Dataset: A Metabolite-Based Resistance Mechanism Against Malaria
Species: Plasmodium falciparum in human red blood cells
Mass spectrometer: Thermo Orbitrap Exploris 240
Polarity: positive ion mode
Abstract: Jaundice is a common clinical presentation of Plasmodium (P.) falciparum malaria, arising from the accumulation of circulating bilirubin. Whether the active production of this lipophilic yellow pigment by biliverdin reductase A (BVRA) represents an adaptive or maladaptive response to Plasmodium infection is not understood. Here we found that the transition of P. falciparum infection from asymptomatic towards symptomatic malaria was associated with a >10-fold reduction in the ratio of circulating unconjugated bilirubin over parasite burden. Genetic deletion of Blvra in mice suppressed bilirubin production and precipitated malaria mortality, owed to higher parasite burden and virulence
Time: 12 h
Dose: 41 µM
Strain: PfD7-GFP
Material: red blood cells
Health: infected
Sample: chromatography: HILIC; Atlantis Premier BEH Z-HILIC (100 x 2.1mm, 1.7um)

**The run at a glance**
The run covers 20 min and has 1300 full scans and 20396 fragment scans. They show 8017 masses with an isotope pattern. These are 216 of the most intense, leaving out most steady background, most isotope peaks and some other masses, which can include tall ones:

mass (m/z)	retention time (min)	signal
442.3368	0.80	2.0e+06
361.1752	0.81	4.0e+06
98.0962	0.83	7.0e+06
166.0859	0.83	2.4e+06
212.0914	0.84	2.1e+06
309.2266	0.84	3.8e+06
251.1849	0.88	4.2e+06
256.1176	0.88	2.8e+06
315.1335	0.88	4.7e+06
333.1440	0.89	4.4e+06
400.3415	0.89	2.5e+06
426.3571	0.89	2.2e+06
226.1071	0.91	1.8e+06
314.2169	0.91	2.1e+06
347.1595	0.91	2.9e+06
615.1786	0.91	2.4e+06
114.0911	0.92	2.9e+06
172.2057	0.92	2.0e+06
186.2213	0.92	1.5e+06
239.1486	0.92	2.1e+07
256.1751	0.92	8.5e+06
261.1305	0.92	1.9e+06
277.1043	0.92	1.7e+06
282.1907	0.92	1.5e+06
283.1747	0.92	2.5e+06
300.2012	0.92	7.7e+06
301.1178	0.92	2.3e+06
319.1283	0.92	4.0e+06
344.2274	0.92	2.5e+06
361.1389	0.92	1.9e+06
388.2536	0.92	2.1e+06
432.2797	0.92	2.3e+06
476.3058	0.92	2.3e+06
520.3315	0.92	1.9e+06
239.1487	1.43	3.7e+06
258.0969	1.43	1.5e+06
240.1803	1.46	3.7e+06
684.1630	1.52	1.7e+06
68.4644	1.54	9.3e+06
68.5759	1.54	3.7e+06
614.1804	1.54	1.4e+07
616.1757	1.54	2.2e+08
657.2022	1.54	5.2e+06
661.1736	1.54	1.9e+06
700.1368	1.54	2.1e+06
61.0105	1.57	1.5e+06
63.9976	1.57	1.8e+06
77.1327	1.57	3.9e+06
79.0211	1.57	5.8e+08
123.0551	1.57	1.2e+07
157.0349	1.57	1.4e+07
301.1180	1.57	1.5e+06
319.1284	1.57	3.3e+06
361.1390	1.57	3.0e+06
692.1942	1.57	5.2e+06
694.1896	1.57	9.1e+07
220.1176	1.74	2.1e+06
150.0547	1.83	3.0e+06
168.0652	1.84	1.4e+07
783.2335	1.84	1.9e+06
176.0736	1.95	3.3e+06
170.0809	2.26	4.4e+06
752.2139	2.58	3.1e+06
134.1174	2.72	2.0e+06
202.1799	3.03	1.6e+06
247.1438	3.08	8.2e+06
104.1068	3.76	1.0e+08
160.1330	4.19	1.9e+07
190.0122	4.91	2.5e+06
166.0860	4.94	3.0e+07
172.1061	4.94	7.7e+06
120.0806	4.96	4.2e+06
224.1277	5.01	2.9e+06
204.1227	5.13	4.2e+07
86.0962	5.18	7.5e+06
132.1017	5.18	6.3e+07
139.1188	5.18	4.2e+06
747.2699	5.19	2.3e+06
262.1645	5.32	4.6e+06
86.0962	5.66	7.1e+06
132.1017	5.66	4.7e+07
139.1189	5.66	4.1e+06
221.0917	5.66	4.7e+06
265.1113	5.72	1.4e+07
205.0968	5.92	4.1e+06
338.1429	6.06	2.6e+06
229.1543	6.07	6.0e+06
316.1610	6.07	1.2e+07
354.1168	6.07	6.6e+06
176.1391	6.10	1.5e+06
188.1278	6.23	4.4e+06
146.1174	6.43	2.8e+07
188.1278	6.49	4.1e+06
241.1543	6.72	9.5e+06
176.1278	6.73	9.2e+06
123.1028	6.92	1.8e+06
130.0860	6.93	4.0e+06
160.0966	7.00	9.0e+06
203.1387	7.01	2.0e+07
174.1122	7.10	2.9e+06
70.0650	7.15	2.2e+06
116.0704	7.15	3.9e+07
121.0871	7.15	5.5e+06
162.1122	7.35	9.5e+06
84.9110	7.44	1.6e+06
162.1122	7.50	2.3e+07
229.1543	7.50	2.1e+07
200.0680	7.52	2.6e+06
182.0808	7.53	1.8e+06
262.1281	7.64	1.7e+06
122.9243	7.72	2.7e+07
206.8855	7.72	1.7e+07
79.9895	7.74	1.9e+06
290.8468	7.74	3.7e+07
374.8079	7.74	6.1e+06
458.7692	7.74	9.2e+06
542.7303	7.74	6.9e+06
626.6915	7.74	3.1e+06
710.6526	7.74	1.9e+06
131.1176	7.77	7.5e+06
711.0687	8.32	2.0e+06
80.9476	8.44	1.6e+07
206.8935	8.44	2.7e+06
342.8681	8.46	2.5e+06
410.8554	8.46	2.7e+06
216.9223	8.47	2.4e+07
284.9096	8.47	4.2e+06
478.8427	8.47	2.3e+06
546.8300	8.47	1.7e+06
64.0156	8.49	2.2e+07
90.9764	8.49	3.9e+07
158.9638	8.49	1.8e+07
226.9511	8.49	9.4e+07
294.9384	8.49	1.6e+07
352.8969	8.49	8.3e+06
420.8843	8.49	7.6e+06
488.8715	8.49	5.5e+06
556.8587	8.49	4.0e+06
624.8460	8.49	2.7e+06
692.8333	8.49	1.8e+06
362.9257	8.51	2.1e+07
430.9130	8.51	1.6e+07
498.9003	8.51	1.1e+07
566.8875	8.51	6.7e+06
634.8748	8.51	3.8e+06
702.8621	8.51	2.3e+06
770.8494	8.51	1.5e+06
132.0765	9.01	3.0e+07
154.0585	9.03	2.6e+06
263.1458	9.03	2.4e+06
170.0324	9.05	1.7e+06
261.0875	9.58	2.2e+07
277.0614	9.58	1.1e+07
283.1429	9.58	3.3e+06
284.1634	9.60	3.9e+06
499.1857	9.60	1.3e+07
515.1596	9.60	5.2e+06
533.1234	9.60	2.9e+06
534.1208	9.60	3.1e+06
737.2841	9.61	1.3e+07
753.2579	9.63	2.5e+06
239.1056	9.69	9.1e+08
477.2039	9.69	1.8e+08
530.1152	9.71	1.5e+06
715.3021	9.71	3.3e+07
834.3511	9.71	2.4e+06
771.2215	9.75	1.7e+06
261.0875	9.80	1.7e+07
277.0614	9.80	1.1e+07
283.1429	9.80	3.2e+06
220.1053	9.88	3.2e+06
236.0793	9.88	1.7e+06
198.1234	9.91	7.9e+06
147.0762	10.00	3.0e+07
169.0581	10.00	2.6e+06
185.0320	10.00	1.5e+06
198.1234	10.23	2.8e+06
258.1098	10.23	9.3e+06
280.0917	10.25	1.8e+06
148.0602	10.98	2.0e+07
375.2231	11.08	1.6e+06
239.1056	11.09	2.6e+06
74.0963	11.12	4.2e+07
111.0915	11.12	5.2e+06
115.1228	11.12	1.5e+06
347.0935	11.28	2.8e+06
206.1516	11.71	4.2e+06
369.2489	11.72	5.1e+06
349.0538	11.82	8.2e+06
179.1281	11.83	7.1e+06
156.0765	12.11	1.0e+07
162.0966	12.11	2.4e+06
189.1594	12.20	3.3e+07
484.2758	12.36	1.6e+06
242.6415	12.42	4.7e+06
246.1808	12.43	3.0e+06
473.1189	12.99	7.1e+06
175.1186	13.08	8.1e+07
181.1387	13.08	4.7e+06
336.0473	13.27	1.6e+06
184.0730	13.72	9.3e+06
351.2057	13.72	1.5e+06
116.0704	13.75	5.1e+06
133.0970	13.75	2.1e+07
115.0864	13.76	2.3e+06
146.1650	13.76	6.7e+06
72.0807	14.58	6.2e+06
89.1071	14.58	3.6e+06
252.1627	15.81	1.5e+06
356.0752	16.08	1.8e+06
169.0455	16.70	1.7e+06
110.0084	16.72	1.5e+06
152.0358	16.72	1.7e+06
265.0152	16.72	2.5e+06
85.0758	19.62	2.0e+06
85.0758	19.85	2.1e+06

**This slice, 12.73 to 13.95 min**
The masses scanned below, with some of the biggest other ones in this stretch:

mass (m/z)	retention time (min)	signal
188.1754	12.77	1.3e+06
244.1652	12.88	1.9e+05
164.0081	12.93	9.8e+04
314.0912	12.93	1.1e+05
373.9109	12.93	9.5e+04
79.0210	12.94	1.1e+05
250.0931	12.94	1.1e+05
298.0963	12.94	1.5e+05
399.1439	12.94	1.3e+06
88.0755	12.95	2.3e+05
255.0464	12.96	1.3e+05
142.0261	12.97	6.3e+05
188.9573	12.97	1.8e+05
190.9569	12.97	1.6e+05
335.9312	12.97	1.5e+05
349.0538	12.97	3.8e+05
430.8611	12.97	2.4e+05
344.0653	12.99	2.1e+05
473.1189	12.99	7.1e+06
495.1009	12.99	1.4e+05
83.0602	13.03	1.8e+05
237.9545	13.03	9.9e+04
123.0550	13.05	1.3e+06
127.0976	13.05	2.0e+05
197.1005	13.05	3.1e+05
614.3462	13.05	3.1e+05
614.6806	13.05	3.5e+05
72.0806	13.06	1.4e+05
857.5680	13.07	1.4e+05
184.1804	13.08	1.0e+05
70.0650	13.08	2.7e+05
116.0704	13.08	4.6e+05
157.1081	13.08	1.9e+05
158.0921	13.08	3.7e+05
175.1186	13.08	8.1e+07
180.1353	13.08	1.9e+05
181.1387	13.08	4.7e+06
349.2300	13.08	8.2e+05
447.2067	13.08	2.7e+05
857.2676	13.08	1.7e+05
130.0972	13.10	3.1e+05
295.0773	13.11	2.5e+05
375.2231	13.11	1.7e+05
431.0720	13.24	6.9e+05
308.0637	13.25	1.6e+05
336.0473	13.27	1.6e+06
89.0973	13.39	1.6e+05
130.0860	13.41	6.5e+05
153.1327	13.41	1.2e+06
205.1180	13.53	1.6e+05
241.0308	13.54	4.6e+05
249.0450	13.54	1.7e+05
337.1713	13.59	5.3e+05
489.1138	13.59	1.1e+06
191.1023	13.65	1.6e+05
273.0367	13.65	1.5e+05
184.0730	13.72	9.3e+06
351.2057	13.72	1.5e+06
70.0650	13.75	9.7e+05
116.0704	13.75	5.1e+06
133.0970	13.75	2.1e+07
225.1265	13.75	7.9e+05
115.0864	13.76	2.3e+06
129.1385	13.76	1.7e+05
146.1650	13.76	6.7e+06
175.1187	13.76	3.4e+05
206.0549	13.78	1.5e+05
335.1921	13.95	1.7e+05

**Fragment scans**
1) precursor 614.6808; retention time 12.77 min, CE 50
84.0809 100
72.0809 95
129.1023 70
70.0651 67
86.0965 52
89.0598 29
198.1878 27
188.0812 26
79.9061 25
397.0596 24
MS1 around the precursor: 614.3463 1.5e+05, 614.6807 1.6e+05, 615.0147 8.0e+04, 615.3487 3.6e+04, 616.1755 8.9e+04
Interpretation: Formula: undetermined. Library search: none. The spectrum may be mixed.

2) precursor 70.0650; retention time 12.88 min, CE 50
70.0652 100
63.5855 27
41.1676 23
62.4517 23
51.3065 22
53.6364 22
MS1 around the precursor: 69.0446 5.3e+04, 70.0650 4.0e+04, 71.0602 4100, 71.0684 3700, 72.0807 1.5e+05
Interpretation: Tentative composition C4H8N+. This scan alone may not settle the call. Some main peaks are unassigned, so the spectrum may be mixed.

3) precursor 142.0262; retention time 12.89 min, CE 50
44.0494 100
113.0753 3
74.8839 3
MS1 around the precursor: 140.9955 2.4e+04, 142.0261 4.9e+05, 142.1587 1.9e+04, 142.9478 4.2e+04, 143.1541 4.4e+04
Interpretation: Tentatively Ethanolamine phosphate, NCCOP(=O)(O)O (C2H8NO4P, [M+H]+).
Assigned peaks:
- 44.0494 C2H6N+ (H3PO4 lost)
Candidates for C2H8NO4P [M+H]+, with the chance of each:
- Ethanolamine phosphate, NCCOP(=O)(O)O (0.60)
- none of these (0.40)

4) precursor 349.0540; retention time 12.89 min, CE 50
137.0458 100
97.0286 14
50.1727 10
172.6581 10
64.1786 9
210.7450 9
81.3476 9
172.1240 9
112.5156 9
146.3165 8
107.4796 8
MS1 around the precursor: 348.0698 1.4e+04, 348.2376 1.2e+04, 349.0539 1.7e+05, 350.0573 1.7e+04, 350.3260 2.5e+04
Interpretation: Tentatively Inosine-5'-monophosphate, O=c1nc[nH]c2c1ncn2C1OC(COP(=O)(O)O)C(O)C1O (C10H13N4O8P, [M+H]+).
Assigned peaks:
- 97.0286 C5H5O2+
- 137.0458 C5H5N4O+
Candidates for C10H13N4O8P [M+H]+, with the chance of each:
- Inosine-5'-monophosphate, O=c1nc[nH]c2c1ncn2C1OC(COP(=O)(O)O)C(O)C1O (0.60)
- O=P(O)(O)OCC1OC(n2cnc3nc(O)ncc32)C(O)C1O (0.06)
- Inosine 2'-phosphate, O=c1nc[nH]c2c1ncn2C1OC(CO)C(O)C1OP(=O)(O)O (0.06)
- inosine 3'-monophosphate, O=P(O)(O)OC1C(CO)OC(n2cnc3c(O)ncnc32)C1O (0.06)
- none of these (0.22)

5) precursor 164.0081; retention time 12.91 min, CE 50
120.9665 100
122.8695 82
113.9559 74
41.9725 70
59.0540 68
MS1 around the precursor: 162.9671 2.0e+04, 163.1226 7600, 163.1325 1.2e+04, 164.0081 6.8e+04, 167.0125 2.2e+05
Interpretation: Comes out with scan 3, and the two masses fit one molecule, C2H8NO4P, as [M+H]+ there and [M+Na]+ here. Best structure, with high confidence: Ethanolamine phosphate, NCCOP(=O)(O)O (C2H8NO4P, [M+Na]+). Some main peaks are unassigned, so the spectrum may be mixed.

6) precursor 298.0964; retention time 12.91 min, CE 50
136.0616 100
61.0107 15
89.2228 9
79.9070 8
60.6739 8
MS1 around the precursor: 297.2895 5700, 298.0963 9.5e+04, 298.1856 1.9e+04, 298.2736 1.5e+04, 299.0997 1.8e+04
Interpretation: [M+H]+ of C11H15N5O3S; a weak lead is 5'-methylthioadenosine, CSCC1OC(n2cnc3c(N)ncnc32)C(O)C1O or something close to it.
Assigned peaks:
- 61.0107 C2H5S+
- 136.0616 C5H6N5+ (C6H10O3S lost)
Candidates for C11H15N5O3S [M+H]+, with the chance of each:
- 5'-methylthioadenosine, CSCC1OC(n2cnc3c(N)ncnc32)C(O)C1O (0.34)
- none of these (0.66)

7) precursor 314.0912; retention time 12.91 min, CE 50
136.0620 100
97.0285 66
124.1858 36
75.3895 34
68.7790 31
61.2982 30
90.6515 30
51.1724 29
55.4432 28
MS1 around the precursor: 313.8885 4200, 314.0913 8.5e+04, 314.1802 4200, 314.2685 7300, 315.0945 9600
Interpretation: Tentative composition C11H16N5O4S+. Some main peaks are unassigned, so the spectrum may be mixed.

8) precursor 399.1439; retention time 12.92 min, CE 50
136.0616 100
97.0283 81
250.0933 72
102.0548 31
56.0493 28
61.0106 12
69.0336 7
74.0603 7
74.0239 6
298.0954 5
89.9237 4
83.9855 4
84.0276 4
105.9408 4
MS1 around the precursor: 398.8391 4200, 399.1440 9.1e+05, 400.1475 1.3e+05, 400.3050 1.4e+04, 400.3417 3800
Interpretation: Neutral formula C15H22N6O5S ([M+H]+); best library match S-adenosyl-L-methionine, SMILES C[S+](CCC(N)C(=O)[O-])CC1OC(n2cnc3c(N)ncnc32)C(O)C1O. (Nucleosides, nucleotides, and analogues > 5-deoxyribonucleosides).
Assigned peaks:
- 56.0493 C3H6N+
- 61.0106 C2H5S+
- 74.0603 C3H8NO+
- 97.0283 C5H5O2+
- 102.0548 C4H8NO2+
- 136.0616 C5H6N5+ protonated adenine
- 250.0933 C10H12N5O3+ (C5H11NO2S lost)

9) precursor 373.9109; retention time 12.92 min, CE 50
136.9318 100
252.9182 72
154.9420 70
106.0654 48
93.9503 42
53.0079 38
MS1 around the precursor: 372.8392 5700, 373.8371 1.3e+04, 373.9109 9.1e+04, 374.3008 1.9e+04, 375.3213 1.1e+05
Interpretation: Likely inorganic or metal-containing ion.

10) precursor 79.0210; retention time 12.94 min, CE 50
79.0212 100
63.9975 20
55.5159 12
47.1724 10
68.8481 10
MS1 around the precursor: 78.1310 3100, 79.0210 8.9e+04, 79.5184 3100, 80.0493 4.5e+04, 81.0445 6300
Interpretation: Ion formula C2H7OS+; adduct and structure open. This scan alone may not settle the call.

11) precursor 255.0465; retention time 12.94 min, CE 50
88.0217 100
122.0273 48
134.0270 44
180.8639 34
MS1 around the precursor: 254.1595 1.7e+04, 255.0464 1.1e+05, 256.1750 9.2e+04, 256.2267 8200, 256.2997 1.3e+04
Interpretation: [M+H]+ of C7H14N2O4S2; a weak lead is Djenkolic Acid, NC(CSCSCC(N)C(=O)O)C(=O)O or something close to it. Class: Carboxylic acids and derivatives.
Assigned peaks:
- 88.0217 C3H6NS+ (C4H9NO4S lost)
- 122.0273 C3H8NO2S+ (C4H7NO2S lost)
- 134.0270 C4H8NO2S+ (C3H7NO2S lost)
Candidates for C7H14N2O4S2 [M+H]+, with the chance of each:
- Djenkolic Acid, NC(CSCSCC(N)C(=O)O)C(=O)O (0.45)
- NC(CCSSCC(N)C(=O)O)C(=O)O (0.24)
- O=C(O)C(CS)NCNC(CS)C(=O)O (0.08)
- CC(SSCC(N)C(=O)O)C(N)C(=O)O (0.04)
- O=C(O)CSCNCNCSCC(=O)O (0.03)
- none of these (0.16)

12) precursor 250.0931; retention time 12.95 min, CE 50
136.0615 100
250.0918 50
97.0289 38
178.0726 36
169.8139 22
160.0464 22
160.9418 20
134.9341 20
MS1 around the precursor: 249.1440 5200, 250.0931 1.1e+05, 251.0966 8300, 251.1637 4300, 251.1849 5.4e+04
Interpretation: Elutes with scan 8, whose fragments include this mass, so it may be a piece broken off in the ion source. Without that clue: Tentative composition C10H12N5O3+. May be an in-source fragment.
Assigned peaks:
- 97.0289 C5H5O2+ (C5H7N5O lost)
- 136.0615 C5H6N5+ (C5H6O3 lost)
- 178.0726 C7H8N5O+ (C3H4O2 lost)
- 250.0918 C10H12N5O3+ precursor

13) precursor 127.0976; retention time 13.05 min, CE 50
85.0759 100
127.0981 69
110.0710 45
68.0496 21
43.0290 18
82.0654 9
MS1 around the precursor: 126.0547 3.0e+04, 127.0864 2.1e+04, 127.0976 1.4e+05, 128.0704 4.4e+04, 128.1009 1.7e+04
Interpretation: Ion formula C5H11N4+; adduct and structure open.
Assigned peaks:
- 68.0496 C4H6N+ (CH5N3 lost)
- 85.0759 C4H9N2+ (CH2N2 lost)
- 110.0710 C5H8N3+ (NH3 lost)
- 127.0981 C5H11N4+ precursor
Candidates for C5H10N4 [M+H]+, with the chance of each:
- 2-(3-cyanopropyl)guanidine, N#CCCCN=C(N)N (0.49)
- 5-methyl-3,4-dihydropyrazole-2-carboximidamide, CC1=NN(C(=N)N)CC1 (0.05)
- none of these (0.46)

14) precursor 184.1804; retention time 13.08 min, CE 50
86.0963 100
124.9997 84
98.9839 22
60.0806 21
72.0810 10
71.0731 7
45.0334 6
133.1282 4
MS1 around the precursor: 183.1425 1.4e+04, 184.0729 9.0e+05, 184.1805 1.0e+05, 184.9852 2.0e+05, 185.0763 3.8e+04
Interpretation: Tentative composition C10H22N3+. The spectrum may be mixed.
Assigned peaks:
- 60.0806 C3H10N+ (C7H12N2 lost)
- 72.0810 C4H10N+ (C6H12N2 lost)
- 86.0963 C5H12N+ (C5H10N2 lost)

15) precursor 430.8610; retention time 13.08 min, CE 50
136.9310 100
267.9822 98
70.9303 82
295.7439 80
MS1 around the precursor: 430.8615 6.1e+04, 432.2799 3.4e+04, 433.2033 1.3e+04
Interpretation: Likely inorganic or metal-containing ion.

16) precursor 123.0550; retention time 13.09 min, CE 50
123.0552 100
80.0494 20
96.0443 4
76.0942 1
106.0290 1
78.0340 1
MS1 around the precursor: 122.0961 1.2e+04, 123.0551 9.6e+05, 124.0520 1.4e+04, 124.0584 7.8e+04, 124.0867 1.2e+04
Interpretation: [M+H]+ of C6H6N2O, probably Nicotinamide, NC(=O)c1cccnc1. Class: Pyridines and derivatives.
Assigned peaks:
- 78.0340 C5H4N+ (CH3NO lost)
- 80.0494 C5H6N+ (HNCO lost)
- 96.0443 C5H6NO+ (HCN lost)
- 106.0290 C6H4NO+ (NH3 lost)
- 123.0552 C6H7N2O+ precursor
Candidates for C6H6N2O [M+H]+, with the chance of each:
- Nicotinamide, NC(=O)c1cccnc1 (0.71)
- none of these (0.29)

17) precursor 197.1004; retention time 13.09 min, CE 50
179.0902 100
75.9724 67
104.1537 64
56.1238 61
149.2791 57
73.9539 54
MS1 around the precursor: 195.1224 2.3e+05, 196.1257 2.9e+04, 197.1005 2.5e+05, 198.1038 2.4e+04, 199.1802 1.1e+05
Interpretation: Tentative composition C6H14N4NaO2+. Some main peaks are unassigned, so the spectrum may be mixed.

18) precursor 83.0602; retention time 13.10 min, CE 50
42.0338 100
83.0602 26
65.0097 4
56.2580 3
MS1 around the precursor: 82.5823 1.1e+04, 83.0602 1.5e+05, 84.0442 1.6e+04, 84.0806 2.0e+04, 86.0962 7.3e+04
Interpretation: Ion formula C4H7N2+; adduct and structure open. This scan alone may not settle the call.
Assigned peaks:
- 42.0338 C2H4N+ (C2H3N lost)
- 83.0602 C4H7N2+ precursor

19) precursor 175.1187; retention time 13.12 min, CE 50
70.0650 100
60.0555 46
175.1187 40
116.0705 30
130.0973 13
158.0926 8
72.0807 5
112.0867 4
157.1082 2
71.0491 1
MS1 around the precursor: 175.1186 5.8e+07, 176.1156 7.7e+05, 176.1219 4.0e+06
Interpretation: Appears at about the same time as scan 17, and the two masses fit one molecule, C6H14N4O2, as [M+Na]+ there and [M+H]+ here. Arginine, C6H14N4O2, [M+H]+, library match (level 2). SMILES N=C(N)NCCCC(N)C(=O)O. Belongs to Organic acids and derivatives / Carboxylic acids and derivatives.
Assigned peaks:
- 70.0650 C4H8N+ (C2H7N3O2 lost)
- 71.0491 C4H7O+ (C2H8N4O lost)
- 72.0807 C4H10N+ (C2H5N3O2 lost)
- 112.0867 C5H10N3+ (CH5NO2 lost)
- 116.0705 C5H10NO2+ (CH5N3 lost)
- 130.0973 C5H12N3O+ (CH3NO lost)
- 158.0926 C6H12N3O2+ (NH3 lost)
- 175.1187 C6H15N4O2+ precursor

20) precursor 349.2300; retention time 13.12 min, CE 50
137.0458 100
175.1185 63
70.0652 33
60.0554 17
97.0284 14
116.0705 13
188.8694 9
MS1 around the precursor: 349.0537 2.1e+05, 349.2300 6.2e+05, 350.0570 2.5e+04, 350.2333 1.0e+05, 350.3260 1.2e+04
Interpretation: Comes out with scan 19, and together they fit one molecule, C6H14N4O2, as [M+H]+ there and [2M+H]+ here. So this ion is probably C12H29N8O4+.
Assigned peaks:
- 70.0652 C4H8N+
- 97.0284 C5H5O2+
- 116.0705 C5H10NO2+
- 137.0458 C5H5N4O+
- 175.1185 C6H15N4O2+ (C6H14N4O2 lost)

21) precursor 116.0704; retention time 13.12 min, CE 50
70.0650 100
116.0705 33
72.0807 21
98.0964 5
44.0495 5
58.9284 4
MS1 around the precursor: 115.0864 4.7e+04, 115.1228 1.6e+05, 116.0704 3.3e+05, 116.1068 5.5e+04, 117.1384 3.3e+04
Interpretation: Appears at about the same time as scan 19, whose fragments include this mass, so it may be a piece formed before the scan. Without that clue: Ion formula C5H10NO2+; adduct and structure open. Class: Carboxylic acids and derivatives. May be an in-source fragment.
Assigned peaks:
- 44.0495 C2H6N+ (C3H4O2 lost)
- 70.0650 C4H8N+ (CH2O2 lost)
- 72.0807 C4H10N+ (CO2 lost)
- 116.0705 C5H10NO2+ precursor

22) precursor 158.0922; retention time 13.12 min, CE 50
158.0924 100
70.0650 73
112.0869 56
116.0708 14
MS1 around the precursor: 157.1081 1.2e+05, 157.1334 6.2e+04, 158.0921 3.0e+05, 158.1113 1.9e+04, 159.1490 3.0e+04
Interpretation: Comes out with scan 19, and the two masses fit one molecule, C6H14N4O2, as [M+H]+ there and [M+H-NH3]+ here. That would make the ion C6H12N3O2+.
Assigned peaks:
- 70.0650 C4H8N+ (C2H4N2O2 lost)
- 112.0869 C5H10N3+ (CH2O2 lost)
- 116.0708 C5H10NO2+ (CH2N2 lost)
- 158.0924 C6H12N3O2+ precursor
Candidates for C6H11N3O2 [M+H]+, with the chance of each:
- 2-amino-5-(cyanoamino)pentanoic acid, N#CNCCCC(N)C(=O)O (0.30)
- NC1=NCCCC(C(=O)O)N1 (0.23)
- 2-amino-2-(propyliminomethylimino)acetic acid, CCCN=CN=C(N)C(=O)O (0.04)
- none of these (0.43)

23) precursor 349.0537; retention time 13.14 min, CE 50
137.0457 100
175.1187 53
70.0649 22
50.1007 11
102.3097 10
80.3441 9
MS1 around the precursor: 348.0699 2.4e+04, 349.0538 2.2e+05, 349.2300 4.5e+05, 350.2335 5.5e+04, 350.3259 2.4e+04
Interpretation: Tentative composition C10H14N4O8P+. The spectrum may be mixed.
Assigned peaks:
- 70.0649 C4H8N+
- 137.0457 C5H5N4O+
Candidates for C10H13N4O8P [M+H]+, with the chance of each:
- Inosine-5'-monophosphate, O=c1nc[nH]c2c1ncn2C1OC(COP(=O)(O)O)C(O)C1O (0.15)
- none of these (0.85)

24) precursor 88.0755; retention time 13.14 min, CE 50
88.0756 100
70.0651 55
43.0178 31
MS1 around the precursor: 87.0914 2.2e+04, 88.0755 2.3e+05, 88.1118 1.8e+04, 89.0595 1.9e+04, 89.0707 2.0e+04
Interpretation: Ion C4H10NO+, likely [M+H]+ of C4H9NO; structure open.
Assigned peaks:
- 43.0178 C2H3O+ (C2H7N lost)
- 70.0651 C4H8N+ (H2O lost)
- 88.0756 C4H10NO+ precursor
Candidates for C4H9NO [M+H]+, with the chance of each:
- Dimethylacetamide, CC(=O)N(C)C (0.24)
- 3-aminobutan-2-one, CC(=O)C(C)N (0.07)
- pyrrolidin-3-ol, OC1CCNC1 (0.04)
- 2-(1-Aziridinyl)ethanol, OCCN1CC1 (0.03)
- none of these (0.62)

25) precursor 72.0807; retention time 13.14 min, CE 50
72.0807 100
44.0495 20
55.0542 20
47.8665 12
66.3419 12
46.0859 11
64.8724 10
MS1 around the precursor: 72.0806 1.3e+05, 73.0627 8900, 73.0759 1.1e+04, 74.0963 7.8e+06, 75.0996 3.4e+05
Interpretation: Ion C4H10N+, likely [M+H]+ of C4H9N; structure open.

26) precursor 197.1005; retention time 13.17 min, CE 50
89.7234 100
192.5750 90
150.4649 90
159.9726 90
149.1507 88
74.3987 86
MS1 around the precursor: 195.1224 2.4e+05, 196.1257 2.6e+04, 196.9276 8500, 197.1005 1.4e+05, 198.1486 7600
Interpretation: Comes out with scan 19, and the two masses fit one molecule, C6H14N4O2, as [M+H]+ there and [M+Na]+ here. So this ion is probably C6H14N4NaO2+.

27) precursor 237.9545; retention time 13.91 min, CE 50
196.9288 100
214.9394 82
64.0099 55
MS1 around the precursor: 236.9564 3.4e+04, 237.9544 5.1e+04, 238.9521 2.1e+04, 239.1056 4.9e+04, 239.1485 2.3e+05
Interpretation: Likely inorganic or metal-containing ion. This scan alone may not settle the call.

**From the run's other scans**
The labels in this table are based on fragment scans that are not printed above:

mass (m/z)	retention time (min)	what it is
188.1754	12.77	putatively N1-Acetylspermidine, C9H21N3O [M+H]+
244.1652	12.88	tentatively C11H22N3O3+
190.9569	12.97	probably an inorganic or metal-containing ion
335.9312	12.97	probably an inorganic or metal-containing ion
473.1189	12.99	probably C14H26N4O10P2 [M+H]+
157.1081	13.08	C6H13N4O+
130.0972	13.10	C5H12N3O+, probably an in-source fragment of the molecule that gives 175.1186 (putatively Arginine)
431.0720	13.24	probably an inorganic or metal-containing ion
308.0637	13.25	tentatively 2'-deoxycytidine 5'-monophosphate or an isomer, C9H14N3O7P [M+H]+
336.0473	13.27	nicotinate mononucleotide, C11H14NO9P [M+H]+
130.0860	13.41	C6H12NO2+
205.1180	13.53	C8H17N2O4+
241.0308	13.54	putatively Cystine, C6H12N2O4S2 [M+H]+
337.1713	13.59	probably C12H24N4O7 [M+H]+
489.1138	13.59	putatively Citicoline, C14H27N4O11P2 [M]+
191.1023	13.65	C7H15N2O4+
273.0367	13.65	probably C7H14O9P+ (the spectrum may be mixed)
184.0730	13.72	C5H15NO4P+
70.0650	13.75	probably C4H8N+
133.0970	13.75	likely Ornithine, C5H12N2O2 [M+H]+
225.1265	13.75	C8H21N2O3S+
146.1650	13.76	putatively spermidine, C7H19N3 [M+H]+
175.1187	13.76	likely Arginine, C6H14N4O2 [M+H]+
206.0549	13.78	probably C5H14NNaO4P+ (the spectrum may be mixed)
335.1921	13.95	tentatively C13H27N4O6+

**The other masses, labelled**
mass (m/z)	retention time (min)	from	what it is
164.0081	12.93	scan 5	likely Ethanolamine phosphate, C2H8NO4P [M+Na]+ (the spectrum may be mixed)
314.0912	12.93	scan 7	tentatively C11H16N5O4S+ (the spectrum may be mixed)
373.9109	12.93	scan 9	probably an inorganic or metal-containing ion
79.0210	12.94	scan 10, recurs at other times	probably C2H7OS+ (perhaps background, or a peak's tail)
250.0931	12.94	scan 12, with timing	C10H12N5O3+, probably an in-source fragment of the molecule that gives 399.1439 (putatively S-adenosyl-L-methionine)
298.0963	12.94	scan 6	tentatively 5'-methylthioadenosine or an isomer, C11H15N5O3S [M+H]+
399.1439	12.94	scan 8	putatively S-adenosyl-L-methionine, C15H22N6O5S [M+H]+
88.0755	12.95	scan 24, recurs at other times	probably C4H9NO [M+H]+ (perhaps background, or a peak's tail)
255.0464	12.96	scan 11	tentatively Djenkolic Acid or an isomer, C7H14N2O4S2 [M+H]+
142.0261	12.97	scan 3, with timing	probably [M+H]+ of the molecule that gives 164.0081 (likely Ethanolamine phosphate)
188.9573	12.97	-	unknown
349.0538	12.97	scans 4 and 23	tentatively Inosine-5'-monophosphate, C10H13N4O8P [M+H]+
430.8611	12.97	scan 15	probably an inorganic or metal-containing ion
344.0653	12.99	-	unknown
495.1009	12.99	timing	probably [M+Na]+ of the molecule that gives 473.1189 (C14H26N4O10P2)
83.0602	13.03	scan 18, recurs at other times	probably C4H7N2+ (perhaps background, or a peak's tail)
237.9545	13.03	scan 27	probably an inorganic or metal-containing ion
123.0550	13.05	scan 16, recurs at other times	likely Nicotinamide, C6H6N2O [M+H]+ (perhaps background, or a peak's tail)
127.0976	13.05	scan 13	C5H11N4+
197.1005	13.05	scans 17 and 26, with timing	probably [M+Na]+ of the molecule that gives 175.1186 (putatively Arginine)
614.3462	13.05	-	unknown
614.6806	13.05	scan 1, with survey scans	probably an isotope peak of 614.3462
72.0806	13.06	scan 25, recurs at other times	probably C4H9N [M+H]+ (perhaps background, or a peak's tail)
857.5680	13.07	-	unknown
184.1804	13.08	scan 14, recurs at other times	tentatively C10H22N3+ (the spectrum may be mixed) (perhaps background, or a peak's tail)
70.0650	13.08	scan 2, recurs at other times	tentatively C4H8N+ (the spectrum may be mixed) (perhaps background, or a peak's tail)
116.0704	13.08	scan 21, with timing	C5H10NO2+, probably an in-source fragment of the molecule that gives 175.1186 (putatively Arginine)
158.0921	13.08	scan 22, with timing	probably [M+H-NH3]+ of the molecule that gives 175.1186 (putatively Arginine)
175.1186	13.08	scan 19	putatively Arginine, C6H14N4O2 [M+H]+
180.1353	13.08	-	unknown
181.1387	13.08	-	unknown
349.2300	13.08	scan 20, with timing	probably [2M+H]+ of the molecule that gives 175.1186 (putatively Arginine)
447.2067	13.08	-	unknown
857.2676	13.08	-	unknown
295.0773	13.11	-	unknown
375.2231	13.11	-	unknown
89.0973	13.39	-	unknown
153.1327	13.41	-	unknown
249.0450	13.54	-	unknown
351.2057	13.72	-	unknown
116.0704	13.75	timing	probably [M+H-NH3]+ of the molecule that gives 133.0970 (likely Ornithine)
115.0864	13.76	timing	probably [M+H-H2O]+ of the molecule that gives 133.0970 (likely Ornithine)
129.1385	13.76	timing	probably [M+H-NH3]+ of the molecule that gives 146.1650 (putatively spermidine)

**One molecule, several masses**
- At 12.93 min, 2 masses probably come from one molecule, likely Ethanolamine phosphate (C2H8NO4P): 164.0081 [M+Na]+ and 142.0261 [M+H]+.
- At 12.94 min, 2 masses probably come from one molecule, putatively S-adenosyl-L-methionine (C15H22N6O5S): 399.1439 [M+H]+ and 250.0931 fragment.
- At 12.99 min, 2 masses probably come from one molecule, C14H26N4O10P2: 473.1189 [M+H]+ and 495.1009 [M+Na]+.
- At 13.08 min, 6 masses probably come from one molecule, putatively Arginine (C6H14N4O2): 175.1186 [M+H]+, 197.1005 [M+Na]+, 349.2300 [2M+H]+, 158.0921 [M+H-NH3]+, 116.0704 fragment and 130.0972 fragment.
- At 13.75 min, 3 masses probably come from one molecule, likely Ornithine (C5H12N2O2): 133.0970 [M+H]+, 115.0864 [M+H-H2O]+ and 116.0704 [M+H-NH3]+.
- At 13.76 min, 2 masses probably come from one molecule, putatively spermidine (C7H19N3): 146.1650 [M+H]+ and 129.1385 [M+H-NH3]+.